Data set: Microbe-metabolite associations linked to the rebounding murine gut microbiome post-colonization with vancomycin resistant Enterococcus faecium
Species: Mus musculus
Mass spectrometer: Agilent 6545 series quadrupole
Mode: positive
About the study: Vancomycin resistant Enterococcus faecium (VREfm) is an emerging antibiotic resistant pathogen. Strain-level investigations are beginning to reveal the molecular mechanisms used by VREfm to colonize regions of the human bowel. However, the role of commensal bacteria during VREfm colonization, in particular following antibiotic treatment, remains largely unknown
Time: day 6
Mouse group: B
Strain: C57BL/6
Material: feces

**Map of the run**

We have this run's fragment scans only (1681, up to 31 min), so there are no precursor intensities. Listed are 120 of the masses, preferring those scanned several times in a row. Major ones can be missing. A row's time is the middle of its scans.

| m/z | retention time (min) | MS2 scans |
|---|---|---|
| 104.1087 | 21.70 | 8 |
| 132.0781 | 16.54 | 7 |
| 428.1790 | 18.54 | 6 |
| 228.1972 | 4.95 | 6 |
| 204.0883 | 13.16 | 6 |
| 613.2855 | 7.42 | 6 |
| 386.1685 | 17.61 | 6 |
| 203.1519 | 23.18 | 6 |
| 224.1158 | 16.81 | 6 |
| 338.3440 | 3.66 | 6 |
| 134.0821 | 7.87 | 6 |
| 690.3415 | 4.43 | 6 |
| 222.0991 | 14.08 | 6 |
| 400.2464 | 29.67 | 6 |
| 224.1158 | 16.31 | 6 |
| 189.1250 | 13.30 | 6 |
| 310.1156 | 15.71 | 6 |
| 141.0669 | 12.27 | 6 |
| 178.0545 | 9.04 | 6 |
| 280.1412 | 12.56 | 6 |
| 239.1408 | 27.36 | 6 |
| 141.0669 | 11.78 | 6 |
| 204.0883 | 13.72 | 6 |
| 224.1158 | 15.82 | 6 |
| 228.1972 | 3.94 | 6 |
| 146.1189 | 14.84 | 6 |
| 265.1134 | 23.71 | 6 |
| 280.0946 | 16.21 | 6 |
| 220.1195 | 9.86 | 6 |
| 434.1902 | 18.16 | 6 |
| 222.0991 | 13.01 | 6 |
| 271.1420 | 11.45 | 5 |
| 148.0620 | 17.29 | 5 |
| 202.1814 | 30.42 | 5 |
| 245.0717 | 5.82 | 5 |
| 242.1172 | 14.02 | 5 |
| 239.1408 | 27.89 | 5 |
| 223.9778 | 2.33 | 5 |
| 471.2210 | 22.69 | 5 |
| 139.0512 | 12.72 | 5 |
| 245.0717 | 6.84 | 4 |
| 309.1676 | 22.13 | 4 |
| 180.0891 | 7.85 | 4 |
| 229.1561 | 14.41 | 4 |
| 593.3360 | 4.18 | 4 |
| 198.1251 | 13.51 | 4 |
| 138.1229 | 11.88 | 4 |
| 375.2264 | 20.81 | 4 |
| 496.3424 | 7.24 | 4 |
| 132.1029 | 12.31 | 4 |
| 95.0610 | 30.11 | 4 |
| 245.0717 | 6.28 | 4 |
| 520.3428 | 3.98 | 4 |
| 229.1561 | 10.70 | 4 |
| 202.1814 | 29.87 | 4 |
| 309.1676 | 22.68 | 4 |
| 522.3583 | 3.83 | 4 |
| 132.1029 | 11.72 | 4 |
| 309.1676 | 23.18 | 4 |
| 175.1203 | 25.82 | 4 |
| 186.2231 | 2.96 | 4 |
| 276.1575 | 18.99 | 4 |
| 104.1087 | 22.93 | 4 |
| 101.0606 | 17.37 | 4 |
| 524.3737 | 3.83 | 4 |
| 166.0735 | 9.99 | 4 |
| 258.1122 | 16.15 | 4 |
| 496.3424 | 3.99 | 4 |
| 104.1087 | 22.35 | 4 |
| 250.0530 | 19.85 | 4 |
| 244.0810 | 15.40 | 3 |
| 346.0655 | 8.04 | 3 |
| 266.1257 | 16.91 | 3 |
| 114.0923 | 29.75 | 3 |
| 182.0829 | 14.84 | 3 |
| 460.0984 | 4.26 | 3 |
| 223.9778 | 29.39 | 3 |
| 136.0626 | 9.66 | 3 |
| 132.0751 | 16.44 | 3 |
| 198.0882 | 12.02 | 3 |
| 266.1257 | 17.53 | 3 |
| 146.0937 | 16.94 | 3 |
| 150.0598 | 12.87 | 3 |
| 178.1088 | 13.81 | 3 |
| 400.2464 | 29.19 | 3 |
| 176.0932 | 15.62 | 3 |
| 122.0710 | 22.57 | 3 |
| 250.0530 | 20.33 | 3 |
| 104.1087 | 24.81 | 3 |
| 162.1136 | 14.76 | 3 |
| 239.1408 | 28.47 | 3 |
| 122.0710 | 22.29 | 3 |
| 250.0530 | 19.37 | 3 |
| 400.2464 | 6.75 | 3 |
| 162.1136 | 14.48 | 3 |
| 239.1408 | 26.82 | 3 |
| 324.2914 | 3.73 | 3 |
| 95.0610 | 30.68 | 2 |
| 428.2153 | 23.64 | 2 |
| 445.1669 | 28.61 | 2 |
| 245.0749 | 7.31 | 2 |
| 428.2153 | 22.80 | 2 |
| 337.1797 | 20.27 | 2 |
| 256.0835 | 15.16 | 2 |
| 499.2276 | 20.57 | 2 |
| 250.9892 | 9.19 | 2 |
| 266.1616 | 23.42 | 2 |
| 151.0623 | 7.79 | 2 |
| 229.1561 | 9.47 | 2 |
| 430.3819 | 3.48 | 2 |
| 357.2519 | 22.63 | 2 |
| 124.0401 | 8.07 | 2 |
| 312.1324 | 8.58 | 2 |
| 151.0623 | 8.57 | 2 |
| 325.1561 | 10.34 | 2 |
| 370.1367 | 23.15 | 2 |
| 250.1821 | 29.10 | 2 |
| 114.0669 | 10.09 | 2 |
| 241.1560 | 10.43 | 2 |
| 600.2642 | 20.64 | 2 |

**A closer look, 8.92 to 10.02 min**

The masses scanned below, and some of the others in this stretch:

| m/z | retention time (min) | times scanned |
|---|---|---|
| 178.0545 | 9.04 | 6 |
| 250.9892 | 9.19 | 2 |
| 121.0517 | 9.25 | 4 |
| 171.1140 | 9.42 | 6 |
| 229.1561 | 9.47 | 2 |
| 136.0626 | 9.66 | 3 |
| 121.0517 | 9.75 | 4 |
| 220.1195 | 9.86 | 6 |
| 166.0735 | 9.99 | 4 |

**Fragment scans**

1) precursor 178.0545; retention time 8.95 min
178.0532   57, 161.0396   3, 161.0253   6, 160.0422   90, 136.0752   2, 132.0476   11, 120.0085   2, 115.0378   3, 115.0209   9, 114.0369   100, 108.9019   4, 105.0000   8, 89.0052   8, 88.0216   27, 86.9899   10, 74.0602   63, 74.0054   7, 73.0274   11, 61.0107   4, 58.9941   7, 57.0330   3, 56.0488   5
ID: C6H12NO3S+; most likely C6H11NO3S as [M+H]+. No structure assigned. Confidence 0.92. Likely class: Carboxylic acids and derivatives.
Chance of each structure for C6H11NO3S [M+H]+:
- 2-(2-hydroxyethyl)-1,3-thiazolidine-4-carboxylic acid, O=C(O)C1CSC(CCO)N1: 19%
- CC(O)C1NC(C(=O)O)CS1 (in silico): 11%
- other: 70%
Peak assignments:
- 56.0488 C3H6N+
- 58.9941 C2H3S+
- 73.0274 C3H5O2+
- 74.0054 C2H4NS+
- 74.0602 C3H8NO+
- 86.9899 C3H3OS+ (loss of C3H9NO2)
- 88.0216 C3H6NS+ (loss of C3H6O3)
- 89.0052 C3H5OS+ (loss of C3H7NO2)
- 105.0000 C3H5O2S+ (loss of C3H7NO)
- 114.0369 C5H8NS+ (loss of CH2O2 + H2O)
- 115.0209 C5H7OS+ (loss of CH5NO2)
- 132.0476 C5H10NOS+ (loss of CH2O2)
- 160.0422 C6H10NO2S+ (loss of H2O)
- 178.0532 C6H12NO3S+ precursor

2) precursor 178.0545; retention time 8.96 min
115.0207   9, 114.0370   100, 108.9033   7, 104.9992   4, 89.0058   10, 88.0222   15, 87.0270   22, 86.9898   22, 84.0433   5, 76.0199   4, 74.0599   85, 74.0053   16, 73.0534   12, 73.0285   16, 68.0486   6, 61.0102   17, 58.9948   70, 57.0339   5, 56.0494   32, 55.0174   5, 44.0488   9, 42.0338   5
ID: C6H12NO3S+; most likely C6H11NO3S as [M+H]+. No structure assigned. Confidence 0.95. Likely class: Carboxylic acids and derivatives.
Chance of each structure for C6H11NO3S [M+H]+:
- 2-(2-hydroxyethyl)-1,3-thiazolidine-4-carboxylic acid, O=C(O)C1CSC(CCO)N1: 13%
- CC(O)C1NC(C(=O)O)CS1 (in silico): 7%
- 5-methyl-1-oxido-1,4-thiazinan-1-ium-3-carboxylic acid, CC1C[S+]([O-])CC(C(=O)O)N1: 3%
- other: 77%
Peak assignments:
- 42.0338 C2H4N+
- 44.0488 C2H6N+
- 55.0174 C3H3O+
- 56.0494 C3H6N+
- 57.0339 C3H5O+
- 58.9948 C2H3S+
- 61.0102 C2H5S+
- 68.0486 C4H6N+
- 73.0285 C3H5O2+
- 74.0053 C2H4NS+
- 74.0599 C3H8NO+
- 84.0433 C4H6NO+ (loss of C2H6O2S)
- 86.9898 C3H3OS+ (loss of C3H9NO2)
- 87.0270 C4H7S+ (loss of C2H5NO3)
- 88.0222 C3H6NS+ (loss of C3H6O3)
- 89.0058 C3H5OS+ (loss of C3H7NO2)
- 114.0370 C5H8NS+ (loss of CH2O2 + H2O)
- 115.0207 C5H7OS+ (loss of CH5NO2)

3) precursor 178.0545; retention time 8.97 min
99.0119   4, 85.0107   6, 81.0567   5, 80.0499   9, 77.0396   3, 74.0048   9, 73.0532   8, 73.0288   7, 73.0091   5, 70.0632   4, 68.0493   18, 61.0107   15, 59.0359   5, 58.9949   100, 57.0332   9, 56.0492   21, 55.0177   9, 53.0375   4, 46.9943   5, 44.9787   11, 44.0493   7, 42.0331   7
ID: C6H12NO3S+; most likely C6H11NO3S as [M+H]+. No structure assigned. Confidence 0.77. Likely class: Carboxylic acids and derivatives.
Chance of each structure for C6H11NO3S [M+H]+:
- 2-(2-hydroxyethyl)-1,3-thiazolidine-4-carboxylic acid, O=C(O)C1CSC(CCO)N1: 21%
- S-(propanal-3-yl)-cysteine, NC(CSCCC=O)C(=O)O: 5%
- CC(O)C1NC(C(=O)O)CS1 (in silico): 4%
- other: 70%
Peak assignments:
- 42.0331 C2H4N+
- 44.0493 C2H6N+
- 44.9787 CHS+
- 46.9943 CH3S+
- 55.0177 C3H3O+
- 56.0492 C3H6N+
- 57.0332 C3H5O+
- 58.9949 C2H3S+
- 61.0107 C2H5S+
- 68.0493 C4H6N+
- 73.0288 C3H5O2+
- 74.0048 C2H4NS+
- 80.0499 C5H6N+
- 85.0107 C4H5S+ (loss of C2H7NO3)

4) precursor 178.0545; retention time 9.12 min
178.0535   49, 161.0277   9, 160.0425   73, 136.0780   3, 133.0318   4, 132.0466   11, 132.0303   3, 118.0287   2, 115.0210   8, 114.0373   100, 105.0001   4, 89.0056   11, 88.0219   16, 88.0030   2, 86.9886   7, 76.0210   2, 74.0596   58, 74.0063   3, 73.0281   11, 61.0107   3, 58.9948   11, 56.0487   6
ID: C6H12NO3S+; most likely C6H11NO3S as [M+H]+. No structure assigned. Confidence 0.92. Likely class: Carboxylic acids and derivatives.
Chance of each structure for C6H11NO3S [M+H]+:
- 2-(2-hydroxyethyl)-1,3-thiazolidine-4-carboxylic acid, O=C(O)C1CSC(CCO)N1: 19%
- CC(O)C1NC(C(=O)O)CS1 (in silico): 11%
- other: 70%
Peak assignments:
- 56.0487 C3H6N+
- 58.9948 C2H3S+
- 73.0281 C3H5O2+
- 74.0596 C3H8NO+
- 88.0219 C3H6NS+ (loss of C3H6O3)
- 89.0056 C3H5OS+ (loss of C3H7NO2)
- 114.0373 C5H8NS+ (loss of CH2O2 + H2O)
- 115.0210 C5H7OS+ (loss of CH5NO2)
- 132.0466 C5H10NOS+ (loss of CH2O2)
- 160.0425 C6H10NO2S+ (loss of H2O)
- 178.0535 C6H12NO3S+ precursor

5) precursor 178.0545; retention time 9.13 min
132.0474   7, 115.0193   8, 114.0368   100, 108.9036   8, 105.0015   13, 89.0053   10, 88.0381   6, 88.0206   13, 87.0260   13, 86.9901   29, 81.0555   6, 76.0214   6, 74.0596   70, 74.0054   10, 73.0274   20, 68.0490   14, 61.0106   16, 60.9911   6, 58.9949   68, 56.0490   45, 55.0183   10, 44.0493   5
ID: C6H12NO3S+; most likely C6H11NO3S as [M+H]+. No structure assigned. Confidence 0.96. Likely class: Carboxylic acids and derivatives.
Chance of each structure for C6H11NO3S [M+H]+:
- 2-(2-hydroxyethyl)-1,3-thiazolidine-4-carboxylic acid, O=C(O)C1CSC(CCO)N1: 13%
- CC(O)C1NC(C(=O)O)CS1 (in silico): 7%
- 5-methyl-1-oxido-1,4-thiazinan-1-ium-3-carboxylic acid, CC1C[S+]([O-])CC(C(=O)O)N1: 3%
- other: 77%
Peak assignments:
- 44.0493 C2H6N+
- 55.0183 C3H3O+
- 56.0490 C3H6N+
- 58.9949 C2H3S+
- 60.9911 CHO3+
- 61.0106 C2H5S+
- 68.0490 C4H6N+
- 73.0274 C3H5O2+
- 74.0054 C2H4NS+
- 74.0596 C3H8NO+
- 76.0214 C2H6NS+
- 86.9901 C3H3OS+ (loss of C3H9NO2)
- 87.0260 C4H7S+ (loss of C2H5NO3)
- 88.0206 C3H6NS+ (loss of C3H6O3)
- 89.0053 C3H5OS+ (loss of C3H7NO2)
- 114.0368 C5H8NS+ (loss of CH2O2 + H2O)
- 132.0474 C5H10NOS+ (loss of CH2O2)

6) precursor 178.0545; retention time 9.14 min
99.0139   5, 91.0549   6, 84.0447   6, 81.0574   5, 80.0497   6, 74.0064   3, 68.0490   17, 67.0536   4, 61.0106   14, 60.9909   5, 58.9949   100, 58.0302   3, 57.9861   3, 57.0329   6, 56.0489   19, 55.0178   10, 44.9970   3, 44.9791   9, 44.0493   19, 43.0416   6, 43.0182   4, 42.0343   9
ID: C6H12NO3S+; most likely C6H11NO3S as [M+H]+. No structure assigned. Confidence 0.76. Likely class: Carboxylic acids and derivatives.
Chance of each structure for C6H11NO3S [M+H]+:
- 2-(2-hydroxyethyl)-1,3-thiazolidine-4-carboxylic acid, O=C(O)C1CSC(CCO)N1: 21%
- S-(propanal-3-yl)-cysteine, NC(CSCCC=O)C(=O)O: 5%
- CC(O)C1NC(C(=O)O)CS1 (in silico): 4%
- other: 70%
Peak assignments:
- 42.0343 C2H4N+
- 43.0182 C2H3O+
- 44.0493 C2H6N+
- 44.9791 CHS+
- 55.0178 C3H3O+
- 56.0489 C3H6N+
- 57.0329 C3H5O+
- 58.9949 C2H3S+
- 61.0106 C2H5S+
- 68.0490 C4H6N+
- 80.0497 C5H6N+
- 84.0447 C4H6NO+ (loss of C2H6O2S)

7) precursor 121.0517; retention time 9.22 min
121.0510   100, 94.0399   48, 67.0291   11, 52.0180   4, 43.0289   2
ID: [M+H]+ of C5H4N4, probably Purine, c1ncc2nc[nH]c2n1. Confidence 0.86.
Chance of each structure for C5H4N4 [M+H]+:
- Purine, c1ncc2nc[nH]c2n1: 86%
- other: 14%
Peak assignments:
- 52.0180 C3H2N+ (loss of C2H3N3)
- 67.0291 C3H3N2+ (loss of C2H2N2)
- 94.0399 C4H4N3+ (loss of HCN)
- 121.0510 C5H5N4+ precursor

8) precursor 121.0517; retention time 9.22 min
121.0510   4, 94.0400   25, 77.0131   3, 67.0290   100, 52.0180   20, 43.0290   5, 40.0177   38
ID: [M+H]+, C5H4N4, c1ncc2nc[nH]c2n1, Purine [level 2].
Peak assignments:
- 40.0177 C2H2N+ (loss of C3H3N3)
- 52.0180 C3H2N+ (loss of C2H3N3)
- 67.0290 C3H3N2+ (loss of C2H2N2)
- 94.0400 C4H4N3+ (loss of HCN)
- 121.0510 C5H5N4+ precursor

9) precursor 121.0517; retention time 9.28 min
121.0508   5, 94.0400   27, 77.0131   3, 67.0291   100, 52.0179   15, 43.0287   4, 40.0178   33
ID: Neutral formula C5H4N4 ([M+H]+); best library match Purine, SMILES c1ncc2nc[nH]c2n1. Belongs to Imidazopyrimidines.
Peak assignments:
- 40.0178 C2H2N+ (loss of C3H3N3)
- 52.0179 C3H2N+ (loss of C2H3N3)
- 67.0291 C3H3N2+ (loss of C2H2N2)
- 94.0400 C4H4N3+ (loss of HCN)
- 121.0508 C5H5N4+ precursor

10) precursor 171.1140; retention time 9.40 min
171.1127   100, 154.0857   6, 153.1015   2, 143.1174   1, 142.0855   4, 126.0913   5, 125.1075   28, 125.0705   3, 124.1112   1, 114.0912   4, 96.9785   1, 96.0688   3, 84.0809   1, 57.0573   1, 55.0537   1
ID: Composition C8H15N2O2+; not identified further. Confidence 1.00.
Chance of each structure for C8H14N2O2 [M+H]+:
- O=C(O)C1CC2CCCNC2N1: 8%
- O=C(O)C1CN2CCCC2CN1: 3%
- other: 89%
Peak assignments:
- 114.0912 C6H12NO+ (loss of C2H3NO)
- 125.0705 C6H9N2O+ (loss of C2H6O)
- 125.1075 C7H13N2+ (loss of CH2O2)
- 126.0913 C7H12NO+ (loss of CH3NO)
- 142.0855 C7H12NO2+ (loss of CH3N)
- 143.1174 C7H15N2O+ (loss of CO)
- 153.1015 C8H13N2O+ (loss of H2O)
- 154.0857 C8H12NO2+ (loss of NH3)
- 171.1127 C8H15N2O2+ precursor

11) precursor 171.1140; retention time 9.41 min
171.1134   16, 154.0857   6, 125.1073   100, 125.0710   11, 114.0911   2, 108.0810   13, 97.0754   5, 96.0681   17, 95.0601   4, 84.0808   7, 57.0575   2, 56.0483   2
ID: C8H15N2O2+; most likely C8H14N2O2 as [M+H]+. No structure assigned. Confidence 0.88. Likely class: Carboxylic acids and derivatives.
Peak assignments:
- 84.0808 C5H10N+ (loss of C3H5NO2)
- 95.0601 C5H7N2+ (loss of C3H8O2)
- 97.0754 C5H9N2+ (loss of C3H6O2)
- 108.0810 C7H10N+ (loss of CH5NO2)
- 125.0710 C6H9N2O+ (loss of C2H6O)
- 125.1073 C7H13N2+ (loss of CH2O2)
- 154.0857 C8H12NO2+ (loss of NH3)
- 171.1134 C8H15N2O2+ precursor

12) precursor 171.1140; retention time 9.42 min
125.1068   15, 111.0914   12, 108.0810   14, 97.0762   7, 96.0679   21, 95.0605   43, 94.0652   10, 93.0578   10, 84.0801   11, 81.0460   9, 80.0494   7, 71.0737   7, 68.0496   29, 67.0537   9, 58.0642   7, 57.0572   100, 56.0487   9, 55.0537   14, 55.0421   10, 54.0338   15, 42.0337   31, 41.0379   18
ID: C8H15N2O2+; most likely C8H14N2O2 as [M+H]+. No structure assigned. Confidence 0.94.
Peak assignments:
- 41.0379 C3H5+
- 42.0337 C2H4N+
- 54.0338 C3H4N+
- 55.0537 C4H7+
- 56.0487 C3H6N+
- 58.0642 C3H8N+
- 67.0537 C5H7+
- 68.0496 C4H6N+
- 80.0494 C5H6N+ (loss of C3H9NO2)
- 84.0801 C5H10N+ (loss of C3H5NO2)
- 94.0652 C6H8N+ (loss of C2H7NO2)
- 95.0605 C5H7N2+ (loss of C3H8O2)
- 97.0762 C5H9N2+ (loss of C3H6O2)
- 108.0810 C7H10N+ (loss of CH5NO2)
- 111.0914 C6H11N2+ (loss of C2H4O2)
- 125.1068 C7H13N2+ (loss of CH2O2)

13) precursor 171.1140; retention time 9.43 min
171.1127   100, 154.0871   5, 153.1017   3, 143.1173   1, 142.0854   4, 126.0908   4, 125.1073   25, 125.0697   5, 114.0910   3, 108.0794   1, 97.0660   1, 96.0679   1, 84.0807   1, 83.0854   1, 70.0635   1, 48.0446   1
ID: Composition C8H15N2O2+; not identified further. Confidence 1.00.
Chance of each structure for C8H14N2O2 [M+H]+:
- O=C(O)C1CC2CCCNC2N1: 8%
- O=C(O)C1CN2CCCC2CN1: 3%
- other: 89%
Peak assignments:
- 114.0910 C6H12NO+ (loss of C2H3NO)
- 125.1073 C7H13N2+ (loss of CH2O2)
- 126.0908 C7H12NO+ (loss of CH3NO)
- 142.0854 C7H12NO2+ (loss of CH3N)
- 143.1173 C7H15N2O+ (loss of CO)
- 153.1017 C8H13N2O+ (loss of H2O)
- 171.1127 C8H15N2O2+ precursor

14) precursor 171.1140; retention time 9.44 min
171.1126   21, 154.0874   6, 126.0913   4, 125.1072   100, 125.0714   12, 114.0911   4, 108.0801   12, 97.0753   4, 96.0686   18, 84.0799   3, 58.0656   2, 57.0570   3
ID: Composition C8H15N2O2+; not identified further. Confidence 1.00. Likely class: Carboxylic acids and derivatives.
Chance of each structure for C8H14N2O2 [M+H]+:
- O=C(O)C1CC2CCCNC2N1: 8%
- O=C(O)C1CN2CCCC2CN1: 3%
- other: 89%
Peak assignments:
- 108.0801 C7H10N+ (loss of CH5NO2)
- 114.0911 C6H12NO+ (loss of C2H3NO)
- 125.0714 C6H9N2O+ (loss of C2H6O)
- 125.1072 C7H13N2+ (loss of CH2O2)
- 171.1126 C8H15N2O2+ precursor

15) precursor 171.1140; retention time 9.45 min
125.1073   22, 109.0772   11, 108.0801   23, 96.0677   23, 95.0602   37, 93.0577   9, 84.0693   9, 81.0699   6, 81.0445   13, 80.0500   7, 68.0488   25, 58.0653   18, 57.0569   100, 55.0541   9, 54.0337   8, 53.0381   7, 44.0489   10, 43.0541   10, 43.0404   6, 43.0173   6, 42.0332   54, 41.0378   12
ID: C8H15N2O2+; most likely C8H14N2O2 as [M+H]+. No structure assigned. Confidence 0.94.
Peak assignments:
- 41.0378 C3H5+
- 42.0332 C2H4N+
- 43.0173 C2H3O+
- 43.0541 C3H7+
- 44.0489 C2H6N+
- 53.0381 C4H5+
- 54.0337 C3H4N+
- 55.0541 C4H7+
- 58.0653 C3H8N+
- 68.0488 C4H6N+
- 80.0500 C5H6N+ (loss of C3H9NO2)
- 81.0445 C4H5N2+ (loss of C4H10O2)
- 81.0699 C6H9+ (loss of C2H6N2O2)
- 95.0602 C5H7N2+ (loss of C3H8O2)
- 108.0801 C7H10N+ (loss of CH5NO2)
- 125.1073 C7H13N2+ (loss of CH2O2)

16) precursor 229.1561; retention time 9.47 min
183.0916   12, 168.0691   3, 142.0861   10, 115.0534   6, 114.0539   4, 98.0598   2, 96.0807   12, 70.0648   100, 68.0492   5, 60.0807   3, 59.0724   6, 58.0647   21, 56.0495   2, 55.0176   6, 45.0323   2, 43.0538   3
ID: Composition C11H21N2O3+; not identified further. Confidence 0.99. Likely class: Carboxylic acids and derivatives.
Peak assignments:
- 55.0176 C3H3O+
- 58.0647 C3H8N+
- 68.0492 C4H6N+
- 70.0648 C4H8N+
- 96.0807 C6H10N+
- 115.0534 C9H7+
- 142.0861 C7H12NO2+ (loss of C4H9NO)

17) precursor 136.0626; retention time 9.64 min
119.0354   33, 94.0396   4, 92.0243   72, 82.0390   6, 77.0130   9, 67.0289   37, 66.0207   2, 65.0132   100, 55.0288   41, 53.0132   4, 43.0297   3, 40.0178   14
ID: Level 2: Adenine | C5H5N5 | [M+H]+ | Nc1ncnc2[nH]cnc12 Regioisomers cannot be ruled out by MS2.
Peak assignments:
- 40.0178 C2H2N+ (loss of C3H4N4)
- 53.0132 C2HN2+ (loss of C3H5N3)
- 55.0288 C2H3N2+ (loss of C3H3N3)
- 65.0132 C3HN2+ (loss of C2H5N3)
- 67.0289 C3H3N2+ (loss of C2H3N3)
- 77.0130 C4HN2+ (loss of CH5N3)
- 82.0390 C3H4N3+ (loss of C2H2N2)
- 92.0243 C4H2N3+ (loss of CH4N2)
- 94.0396 C4H4N3+ (loss of CH2N2)
- 119.0354 C5H3N4+ (loss of NH3)

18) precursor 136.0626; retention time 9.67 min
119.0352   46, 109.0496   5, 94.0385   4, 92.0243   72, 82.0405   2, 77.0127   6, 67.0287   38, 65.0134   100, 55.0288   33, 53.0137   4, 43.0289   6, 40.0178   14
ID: C5H5N5, seen as [M+H]+. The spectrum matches Adenine, Nc1ncnc2[nH]cnc12 (MSI level 2). Class: Imidazopyrimidines.
Peak assignments:
- 40.0178 C2H2N+ (loss of C3H4N4)
- 53.0137 C2HN2+ (loss of C3H5N3)
- 55.0288 C2H3N2+ (loss of C3H3N3)
- 65.0134 C3HN2+ (loss of C2H5N3)
- 67.0287 C3H3N2+ (loss of C2H3N3)
- 77.0127 C4HN2+ (loss of CH5N3)
- 82.0405 C3H4N3+ (loss of C2H2N2)
- 92.0243 C4H2N3+ (loss of CH4N2)
- 119.0352 C5H3N4+ (loss of NH3)

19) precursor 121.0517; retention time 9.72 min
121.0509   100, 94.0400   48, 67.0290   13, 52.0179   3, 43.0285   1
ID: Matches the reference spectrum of Purine. Formula C5H4N4, ion [M+H]+, structure c1ncc2nc[nH]c2n1. Class: Imidazopyrimidines.
Peak assignments:
- 52.0179 C3H2N+ (loss of C2H3N3)
- 67.0290 C3H3N2+ (loss of C2H2N2)
- 94.0400 C4H4N3+ (loss of HCN)
- 121.0509 C5H5N4+ precursor

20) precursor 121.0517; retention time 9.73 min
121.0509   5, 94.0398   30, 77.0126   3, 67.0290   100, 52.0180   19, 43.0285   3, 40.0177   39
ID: C5H4N4, seen as [M+H]+. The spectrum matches Purine, c1ncc2nc[nH]c2n1 (MSI level 2). Compound class: Organoheterocyclic compounds > Imidazopyrimidines.
Peak assignments:
- 40.0177 C2H2N+ (loss of C3H3N3)
- 52.0180 C3H2N+ (loss of C2H3N3)
- 67.0290 C3H3N2+ (loss of C2H2N2)
- 94.0398 C4H4N3+ (loss of HCN)
- 121.0509 C5H5N4+ precursor

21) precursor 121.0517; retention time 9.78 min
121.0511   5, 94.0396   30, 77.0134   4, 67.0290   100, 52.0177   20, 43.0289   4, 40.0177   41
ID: Level 2: Purine | C5H4N4 | [M+H]+ | c1ncc2nc[nH]c2n1. Compound class: Imidazopyrimidines.
Peak assignments:
- 40.0177 C2H2N+ (loss of C3H3N3)
- 52.0177 C3H2N+ (loss of C2H3N3)
- 67.0290 C3H3N2+ (loss of C2H2N2)
- 94.0396 C4H4N3+ (loss of HCN)
- 121.0511 C5H5N4+ precursor

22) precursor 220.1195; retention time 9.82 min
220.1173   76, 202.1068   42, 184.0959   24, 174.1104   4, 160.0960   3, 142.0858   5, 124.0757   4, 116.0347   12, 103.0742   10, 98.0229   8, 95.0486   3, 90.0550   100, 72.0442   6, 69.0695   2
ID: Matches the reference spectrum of pantothenic acid. Formula C9H17NO5, ion [M+H]+, structure CC(C)(CO)C(O)C(=O)NCCC(=O)O.
Peak assignments:
- 69.0695 C5H9+
- 72.0442 C3H6NO+
- 90.0550 C3H8NO2+
- 95.0486 C6H7O+
- 98.0229 C4H4NO2+
- 116.0347 C4H6NO3+ (piece *C(=O)NCCC(=O)O)
- 124.0757 C7H10NO+
- 142.0858 C7H12NO2+ (loss of C2H6O3)
- 160.0960 C7H14NO3+ (piece *CNC(=O)C(O)C(C)(C)CO)
- 184.0959 C9H14NO3+ (loss of 2 H2O)
- 202.1068 C9H16NO4+ (loss of H2O)
- 220.1173 C9H18NO5+ precursor

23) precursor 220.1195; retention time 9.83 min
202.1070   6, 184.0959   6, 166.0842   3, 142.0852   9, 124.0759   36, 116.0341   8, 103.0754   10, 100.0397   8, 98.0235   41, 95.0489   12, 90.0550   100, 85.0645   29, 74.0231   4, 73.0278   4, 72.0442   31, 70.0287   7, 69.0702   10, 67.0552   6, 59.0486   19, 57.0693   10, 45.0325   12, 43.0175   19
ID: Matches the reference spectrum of pantothenic acid. Formula C9H17NO5, ion [M+H]+, structure CC(C)(CO)C(O)C(=O)NCCC(=O)O. No standard was run, so an isomer is possible. (Organooxygen compounds).
Peak assignments:
- 43.0175 C2H3O+
- 45.0325 C2H5O+
- 57.0693 C4H9+
- 59.0486 C3H7O+
- 69.0702 C5H9+
- 70.0287 C3H4NO+
- 72.0442 C3H6NO+
- 73.0278 C3H5O2+
- 74.0231 C2H4NO2+
- 85.0645 C5H9O+
- 90.0550 C3H8NO2+
- 95.0489 C6H7O+
- 98.0235 C4H4NO2+
- 100.0397 C4H6NO2+
- 103.0754 C5H11O2+ (piece *C(O)C(C)(C)CO)
- 116.0341 C4H6NO3+ (piece *C(=O)NCCC(=O)O)
- 124.0759 C7H10NO+
- 142.0852 C7H12NO2+ (loss of C2H6O3)
- 184.0959 C9H14NO3+ (loss of 2 H2O)
- 202.1070 C9H16NO4+ (loss of H2O)

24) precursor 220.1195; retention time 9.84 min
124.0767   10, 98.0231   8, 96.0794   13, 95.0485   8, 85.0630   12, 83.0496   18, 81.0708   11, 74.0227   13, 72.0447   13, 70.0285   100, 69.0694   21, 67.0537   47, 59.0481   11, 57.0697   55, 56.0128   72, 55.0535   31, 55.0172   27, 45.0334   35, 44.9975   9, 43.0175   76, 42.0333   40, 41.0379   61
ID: C9H17NO5, [M+H]+: pantothenic acid or an isomer (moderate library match). CC(C)(CO)C(O)C(=O)NCCC(=O)O. Compound class: Organic oxygen compounds / Organooxygen compounds.
Peak assignments:
- 41.0379 C3H5+
- 42.0333 C2H4N+
- 43.0175 C2H3O+
- 45.0334 C2H5O+
- 55.0172 C3H3O+
- 55.0535 C4H7+
- 56.0128 C2H2NO+
- 57.0697 C4H9+
- 59.0481 C3H7O+
- 67.0537 C5H7+
- 70.0285 C3H4NO+
- 72.0447 C3H6NO+
- 83.0496 C5H7O+
- 95.0485 C6H7O+
- 98.0231 C4H4NO2+

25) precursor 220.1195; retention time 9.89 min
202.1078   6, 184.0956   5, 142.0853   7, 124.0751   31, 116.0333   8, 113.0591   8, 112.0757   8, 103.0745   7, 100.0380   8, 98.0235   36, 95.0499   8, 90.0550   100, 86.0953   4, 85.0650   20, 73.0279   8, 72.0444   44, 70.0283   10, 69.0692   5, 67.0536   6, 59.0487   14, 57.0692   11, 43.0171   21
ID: Putatively pantothenic acid (C9H17NO5, [M+H]+): CC(C)(CO)C(O)C(=O)NCCC(=O)O. Compound class: Organic oxygen compounds > Organooxygen compounds.
Peak assignments:
- 43.0171 C2H3O+
- 57.0692 C4H9+
- 59.0487 C3H7O+
- 67.0536 C5H7+
- 69.0692 C5H9+
- 70.0283 C3H4NO+
- 72.0444 C3H6NO+
- 73.0279 C3H5O2+
- 85.0650 C5H9O+
- 86.0953 C5H12N+
- 90.0550 C3H8NO2+
- 95.0499 C6H7O+
- 98.0235 C4H4NO2+
- 103.0745 C5H11O2+ (piece *C(O)C(C)(C)CO)
- 112.0757 C6H10NO+
- 113.0591 C6H9O2+
- 116.0333 C4H6NO3+ (piece *C(=O)NCCC(=O)O)
- 124.0751 C7H10NO+
- 142.0853 C7H12NO2+ (loss of C2H6O3)
- 184.0956 C9H14NO3+ (loss of 2 H2O)
- 202.1078 C9H16NO4+ (loss of H2O)

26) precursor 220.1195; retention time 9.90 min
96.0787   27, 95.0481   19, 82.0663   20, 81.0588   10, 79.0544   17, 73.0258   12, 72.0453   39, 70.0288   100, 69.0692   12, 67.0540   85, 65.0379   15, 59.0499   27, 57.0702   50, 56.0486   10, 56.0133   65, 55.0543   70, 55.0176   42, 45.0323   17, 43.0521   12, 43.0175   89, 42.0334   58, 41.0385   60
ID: pantothenic acid, C9H17NO5, [M+H]+, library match (level 2). SMILES N(CCC(=O)O)C(=O)C(O)C(C)(C)CO Stereochemistry is not determined.
Peak assignments:
- 41.0385 C3H5+
- 42.0334 C2H4N+
- 43.0175 C2H3O+
- 55.0176 C3H3O+
- 55.0543 C4H7+
- 56.0133 C2H2NO+
- 57.0702 C4H9+
- 59.0499 C3H7O+
- 65.0379 C5H5+
- 67.0540 C5H7+
- 70.0288 C3H4NO+
- 79.0544 C6H7+
- 95.0481 C6H7O+

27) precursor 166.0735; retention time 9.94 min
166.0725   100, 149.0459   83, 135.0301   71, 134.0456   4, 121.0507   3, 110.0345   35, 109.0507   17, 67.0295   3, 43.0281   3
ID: Neutral formula C6H7N5O ([M+H]+); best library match 1-Methylguanine, SMILES Nc1nc2[nH]cnc2c(=O)n1C.
Peak assignments:
- 67.0295 C3H3N2+ (loss of C3H5N3O)
- 109.0507 C4H5N4+ (loss of C2H3NO)
- 110.0345 C4H4N3O+ (loss of C2H4N2)
- 121.0507 C5H5N4+ (loss of CH3NO)
- 134.0456 C5H4N5+ (loss of CH4O)
- 135.0301 C5H3N4O+ (loss of CH5N)
- 149.0459 C6H5N4O+ (loss of NH3)
- 166.0725 C6H8N5O+ precursor

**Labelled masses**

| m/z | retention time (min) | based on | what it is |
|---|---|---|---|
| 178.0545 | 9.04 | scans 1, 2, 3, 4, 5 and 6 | probably C6H11NO3S [M+H]+ |
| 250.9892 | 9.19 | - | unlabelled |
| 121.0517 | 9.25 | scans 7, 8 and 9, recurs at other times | likely Purine, C5H4N4 [M+H]+ (perhaps background, or a peak's tail) |
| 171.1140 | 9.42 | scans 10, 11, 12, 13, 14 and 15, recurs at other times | probably C8H14N2O2 [M+H]+ (perhaps background, or a peak's tail) |
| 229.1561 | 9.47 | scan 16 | C11H21N2O3+ |
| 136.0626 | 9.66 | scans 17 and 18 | putatively Adenine, C5H5N5 [M+H]+ |
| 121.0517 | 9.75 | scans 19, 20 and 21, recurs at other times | putatively Purine, C5H4N4 [M+H]+ (perhaps background, or a peak's tail) |
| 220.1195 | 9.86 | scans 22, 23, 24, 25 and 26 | putatively pantothenic acid, C9H17NO5 [M+H]+ |
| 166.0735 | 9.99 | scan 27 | putatively 1-Methylguanine, C6H7N5O [M+H]+ |